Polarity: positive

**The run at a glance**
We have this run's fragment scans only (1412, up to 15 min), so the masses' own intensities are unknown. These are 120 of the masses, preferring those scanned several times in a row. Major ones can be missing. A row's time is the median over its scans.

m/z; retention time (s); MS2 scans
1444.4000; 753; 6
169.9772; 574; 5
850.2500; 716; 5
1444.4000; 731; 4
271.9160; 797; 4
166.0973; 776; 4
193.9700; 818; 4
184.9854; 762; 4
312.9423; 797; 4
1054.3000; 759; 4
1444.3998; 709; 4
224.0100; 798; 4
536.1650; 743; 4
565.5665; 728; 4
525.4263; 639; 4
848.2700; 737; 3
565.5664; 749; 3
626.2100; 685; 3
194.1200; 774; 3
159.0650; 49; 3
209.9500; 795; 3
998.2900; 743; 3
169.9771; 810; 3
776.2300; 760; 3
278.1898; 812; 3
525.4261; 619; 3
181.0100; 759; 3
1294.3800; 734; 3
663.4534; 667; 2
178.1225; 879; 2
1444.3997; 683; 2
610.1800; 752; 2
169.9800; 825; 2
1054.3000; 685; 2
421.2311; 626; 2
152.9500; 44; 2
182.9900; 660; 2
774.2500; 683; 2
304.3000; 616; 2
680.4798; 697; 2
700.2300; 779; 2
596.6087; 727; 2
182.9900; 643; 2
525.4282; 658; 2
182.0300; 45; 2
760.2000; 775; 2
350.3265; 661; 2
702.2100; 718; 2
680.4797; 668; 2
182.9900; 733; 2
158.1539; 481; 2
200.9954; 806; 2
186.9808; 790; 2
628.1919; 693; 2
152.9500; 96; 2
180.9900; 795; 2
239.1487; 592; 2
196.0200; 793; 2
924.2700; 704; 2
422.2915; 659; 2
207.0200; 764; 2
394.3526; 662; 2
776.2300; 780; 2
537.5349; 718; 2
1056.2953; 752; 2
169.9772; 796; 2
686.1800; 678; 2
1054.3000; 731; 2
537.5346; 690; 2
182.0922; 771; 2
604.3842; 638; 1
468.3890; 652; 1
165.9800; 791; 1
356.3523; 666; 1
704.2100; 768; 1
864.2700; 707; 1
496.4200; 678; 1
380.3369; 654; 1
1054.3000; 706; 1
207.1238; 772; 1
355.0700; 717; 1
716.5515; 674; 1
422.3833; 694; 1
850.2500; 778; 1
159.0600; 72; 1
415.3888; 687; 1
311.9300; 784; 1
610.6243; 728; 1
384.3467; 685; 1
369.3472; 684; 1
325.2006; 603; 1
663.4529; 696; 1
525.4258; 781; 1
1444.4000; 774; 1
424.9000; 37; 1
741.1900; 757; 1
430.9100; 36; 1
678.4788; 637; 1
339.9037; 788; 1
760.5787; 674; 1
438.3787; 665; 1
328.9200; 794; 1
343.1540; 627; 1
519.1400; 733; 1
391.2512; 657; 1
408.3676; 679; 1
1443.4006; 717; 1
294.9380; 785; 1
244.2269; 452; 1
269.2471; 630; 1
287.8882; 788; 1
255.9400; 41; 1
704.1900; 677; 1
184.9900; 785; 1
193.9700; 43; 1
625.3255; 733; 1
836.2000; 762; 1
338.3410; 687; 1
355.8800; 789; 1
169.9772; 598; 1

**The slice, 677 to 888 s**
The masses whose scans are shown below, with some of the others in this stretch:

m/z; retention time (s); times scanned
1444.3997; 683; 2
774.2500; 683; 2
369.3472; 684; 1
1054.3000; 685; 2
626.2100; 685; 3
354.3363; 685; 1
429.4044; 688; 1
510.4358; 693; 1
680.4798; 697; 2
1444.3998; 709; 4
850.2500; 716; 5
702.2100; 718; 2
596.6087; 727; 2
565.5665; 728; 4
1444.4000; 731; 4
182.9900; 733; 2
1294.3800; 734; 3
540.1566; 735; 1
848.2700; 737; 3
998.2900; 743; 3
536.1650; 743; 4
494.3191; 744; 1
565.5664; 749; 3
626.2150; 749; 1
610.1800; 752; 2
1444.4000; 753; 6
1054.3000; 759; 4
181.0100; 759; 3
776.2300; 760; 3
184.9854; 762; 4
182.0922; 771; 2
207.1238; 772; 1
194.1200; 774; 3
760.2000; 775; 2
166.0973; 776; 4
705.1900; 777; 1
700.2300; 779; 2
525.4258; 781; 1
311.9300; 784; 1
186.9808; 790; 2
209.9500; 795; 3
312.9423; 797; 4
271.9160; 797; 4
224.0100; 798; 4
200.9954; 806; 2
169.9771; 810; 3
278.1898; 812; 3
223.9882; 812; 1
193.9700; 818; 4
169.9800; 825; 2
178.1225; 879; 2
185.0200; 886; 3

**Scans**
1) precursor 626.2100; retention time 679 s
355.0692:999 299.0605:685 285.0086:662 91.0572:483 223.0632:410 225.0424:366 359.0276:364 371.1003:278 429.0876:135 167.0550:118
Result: Reads as siloxane background ion.

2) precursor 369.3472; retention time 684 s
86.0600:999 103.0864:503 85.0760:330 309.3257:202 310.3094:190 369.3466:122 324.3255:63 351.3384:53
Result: Likely formula C22H44N2O2 ([M+H]+, ion C22H45N2O2+).
Chance of each structure for C22H44N2O2 [M+H]+:
- CCCCCCCCCCCCCCCCCC(=O)NCCNC(C)=O (in silico) 0.17
- something else 0.83
Peak assignments:
- 369.3466 C22H45N2O2+ (precursor)
- 324.3255 C21H42NO+ (loss of CH3NO)
- 310.3094 C20H40NO+ (loss of C2H5NO)
- 309.3257 C20H41N2+ (loss of C2H4O2)
- 103.0864 C4H11N2O+
- 86.0600 C4H8NO+
- 85.0760 C4H9N2+

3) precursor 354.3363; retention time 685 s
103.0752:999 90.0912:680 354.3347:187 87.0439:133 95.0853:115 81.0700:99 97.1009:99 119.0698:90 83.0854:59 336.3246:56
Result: Likely formula C22H43NO2 ([M+H]+, ion C22H44NO2+).
Peak assignments:
- 354.3347 C22H44NO2+ (precursor)
- 336.3246 C22H42NO+ (loss of H2O)
- 103.0752 C5H11O2+
- 97.1009 C7H13+
- 95.0853 C7H11+
- 90.0912 C4H12NO+
- 87.0439 C4H7O2+
- 83.0854 C6H11+
- 81.0700 C6H9+

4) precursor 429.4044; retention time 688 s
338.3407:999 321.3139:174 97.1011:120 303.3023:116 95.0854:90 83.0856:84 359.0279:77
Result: Tentative composition C25H53N2O3+.
Peak assignments:
- 338.3407 C22H44NO+ (loss of C3H9NO2)
- 321.3139 C22H41O+
- 97.1011 C7H13+
- 95.0854 C7H11+
- 83.0856 C6H11+

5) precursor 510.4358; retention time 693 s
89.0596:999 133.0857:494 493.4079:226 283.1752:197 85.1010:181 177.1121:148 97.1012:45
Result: Likely formula C27H56O7 ([M+NH4]+, ion C27H60NO7+).
Chance of each structure for C27H56O7 [M+NH4]+:
- CCCCCCCCCCCCCCCOCCOCCOCCOCCOCCOCCO 0.50
- something else 0.50
Peak assignments:
- 493.4079 C27H57O7+ (loss of NH3)
- 283.1752 C12H27O7+
- 97.1012 C7H13+
- 85.1010 C6H13+

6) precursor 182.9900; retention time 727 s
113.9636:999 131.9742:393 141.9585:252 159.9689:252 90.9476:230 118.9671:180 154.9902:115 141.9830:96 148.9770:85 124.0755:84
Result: Reads as inorganic or metal-containing ion.

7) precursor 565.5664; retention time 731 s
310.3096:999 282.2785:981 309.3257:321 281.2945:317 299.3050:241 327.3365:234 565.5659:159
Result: Ion formula C36H73N2O2+; adduct and structure open.
Peak assignments:
- 565.5659 C36H73N2O2+ (precursor)
- 327.3365 C20H43N2O+
- 310.3096 C20H40NO+
- 309.3257 C20H41N2+
- 299.3050 C18H39N2O+
- 282.2785 C18H36NO+
- 281.2945 C18H37N2+

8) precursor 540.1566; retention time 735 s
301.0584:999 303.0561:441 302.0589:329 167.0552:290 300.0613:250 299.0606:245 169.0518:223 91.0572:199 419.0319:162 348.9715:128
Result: No annotation.

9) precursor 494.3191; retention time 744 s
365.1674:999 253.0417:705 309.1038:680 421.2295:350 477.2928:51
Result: Tentative composition C20H48NO12+. Another ion of the same compound would help confirm this.

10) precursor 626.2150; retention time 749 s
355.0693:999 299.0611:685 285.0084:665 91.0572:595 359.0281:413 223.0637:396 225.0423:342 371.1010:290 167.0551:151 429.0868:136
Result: Reads as siloxane background ion.

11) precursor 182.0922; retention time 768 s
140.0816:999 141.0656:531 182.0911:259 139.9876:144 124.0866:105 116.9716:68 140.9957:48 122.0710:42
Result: Ion formula C8H12N3O2+; adduct and structure open.
Peak assignments:
- 182.0911 C8H12N3O2+ (precursor)
- 141.0656 C6H9N2O2+ (loss of C2H3N)
- 140.0816 C6H10N3O+ (loss of C2H2O)
- 124.0866 C6H10N3+ (loss of C2H2O2)
- 122.0710 C6H8N3+ (loss of C2H4O2)

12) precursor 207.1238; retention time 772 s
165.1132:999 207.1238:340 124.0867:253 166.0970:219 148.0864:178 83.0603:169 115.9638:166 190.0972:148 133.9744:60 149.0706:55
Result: Ion formula C10H15N4O+; adduct and structure open.
Peak assignments:
- 207.1238 C10H15N4O+ (precursor)
- 190.0972 C10H12N3O+ (loss of NH3)
- 166.0970 C8H12N3O+ (loss of C2H3N)
- 165.1132 C8H13N4+ (loss of C2H2O)
- 149.0706 C8H9N2O+ (loss of C2H6N2)
- 148.0864 C8H10N3+ (loss of C2H5NO)
- 124.0867 C6H10N3+ (loss of C4H5NO)
- 83.0603 C4H7N2+ (loss of C6H8N2O)

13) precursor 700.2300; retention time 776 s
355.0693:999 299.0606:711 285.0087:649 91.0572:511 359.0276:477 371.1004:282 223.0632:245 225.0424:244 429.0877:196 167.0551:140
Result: Reads as siloxane background ion.

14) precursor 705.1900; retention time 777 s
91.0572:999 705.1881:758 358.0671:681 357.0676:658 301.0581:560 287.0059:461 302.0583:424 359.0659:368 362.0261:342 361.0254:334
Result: Not annotated.

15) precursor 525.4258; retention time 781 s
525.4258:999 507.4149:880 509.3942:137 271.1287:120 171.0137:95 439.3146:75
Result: C30H57N2O5+ fits the precursor's mass; [M+H]+ of C30H56N2O5. Structure not assigned.
Peak assignments:
- 525.4258 C30H57N2O5+ (precursor)
- 509.3942 C29H53N2O5+ (loss of CH4)
- 507.4149 C30H55N2O4+ (loss of H2O)
- 439.3146 C24H43N2O5+ (loss of C6H14)
- 271.1287 C12H19N2O5+

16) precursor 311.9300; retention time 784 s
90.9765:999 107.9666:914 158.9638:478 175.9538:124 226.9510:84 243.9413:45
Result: Reads as inorganic or metal-containing ion.

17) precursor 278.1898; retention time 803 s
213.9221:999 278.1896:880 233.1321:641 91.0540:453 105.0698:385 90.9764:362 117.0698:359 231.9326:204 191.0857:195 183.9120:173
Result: Ion formula C20H24N+; adduct and structure open.
Peak assignments:
- 278.1896 C20H24N+ (precursor)
- 233.1321 C18H17+ (loss of C2H7N)
- 191.0857 C15H11+ (loss of C5H13N)
- 117.0698 C9H9+ (loss of C11H15N)
- 105.0698 C8H9+ (loss of C12H15N)
- 91.0540 C7H7+ (loss of C13H17N)

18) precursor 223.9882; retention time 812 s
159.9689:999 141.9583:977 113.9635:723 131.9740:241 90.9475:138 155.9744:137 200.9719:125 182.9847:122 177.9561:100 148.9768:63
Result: Reads as inorganic or metal-containing ion.

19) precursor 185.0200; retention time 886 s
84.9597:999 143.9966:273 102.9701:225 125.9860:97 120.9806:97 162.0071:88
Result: Reads as inorganic or metal-containing ion.

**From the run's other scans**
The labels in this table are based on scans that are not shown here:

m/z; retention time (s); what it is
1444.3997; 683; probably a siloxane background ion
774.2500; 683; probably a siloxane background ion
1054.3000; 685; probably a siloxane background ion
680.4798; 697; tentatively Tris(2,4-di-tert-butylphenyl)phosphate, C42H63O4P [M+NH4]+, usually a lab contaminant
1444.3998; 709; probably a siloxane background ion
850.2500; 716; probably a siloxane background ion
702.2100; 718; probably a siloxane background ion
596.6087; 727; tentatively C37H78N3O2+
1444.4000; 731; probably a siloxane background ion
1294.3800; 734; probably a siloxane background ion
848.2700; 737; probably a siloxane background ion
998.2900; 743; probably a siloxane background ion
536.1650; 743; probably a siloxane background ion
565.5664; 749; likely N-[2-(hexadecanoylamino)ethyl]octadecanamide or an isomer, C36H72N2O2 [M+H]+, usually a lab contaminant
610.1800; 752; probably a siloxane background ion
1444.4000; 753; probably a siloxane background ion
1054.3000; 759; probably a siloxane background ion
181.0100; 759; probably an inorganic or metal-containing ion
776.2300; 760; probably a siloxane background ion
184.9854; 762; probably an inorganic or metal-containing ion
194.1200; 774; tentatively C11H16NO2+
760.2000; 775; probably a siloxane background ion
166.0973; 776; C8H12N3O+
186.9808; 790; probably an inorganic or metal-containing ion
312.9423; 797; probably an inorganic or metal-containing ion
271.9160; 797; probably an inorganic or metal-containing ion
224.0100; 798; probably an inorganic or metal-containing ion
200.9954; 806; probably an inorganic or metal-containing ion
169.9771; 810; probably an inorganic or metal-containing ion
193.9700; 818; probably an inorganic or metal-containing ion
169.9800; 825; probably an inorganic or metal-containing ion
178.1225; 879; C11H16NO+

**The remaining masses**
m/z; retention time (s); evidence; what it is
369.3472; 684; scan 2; probably C22H44N2O2 [M+H]+
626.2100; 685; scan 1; probably a siloxane background ion
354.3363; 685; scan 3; probably C22H43NO2 [M+H]+
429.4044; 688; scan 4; tentatively C25H53N2O3+
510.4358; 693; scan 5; probably C27H56O7 [M+NH4]+
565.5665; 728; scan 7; C36H73N2O2+
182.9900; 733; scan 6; probably an inorganic or metal-containing ion
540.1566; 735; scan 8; unlabelled
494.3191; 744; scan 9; tentatively C20H48NO12+
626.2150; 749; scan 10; probably a siloxane background ion
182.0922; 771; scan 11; C8H12N3O2+
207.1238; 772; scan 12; C10H15N4O+
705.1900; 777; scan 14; unlabelled
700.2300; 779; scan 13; probably a siloxane background ion
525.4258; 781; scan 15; probably C30H56N2O5 [M+H]+
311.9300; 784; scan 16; probably an inorganic or metal-containing ion
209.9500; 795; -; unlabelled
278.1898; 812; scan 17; C20H24N+
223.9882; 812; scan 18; probably an inorganic or metal-containing ion
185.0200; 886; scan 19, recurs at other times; probably an inorganic or metal-containing ion (perhaps background, or a peak's tail)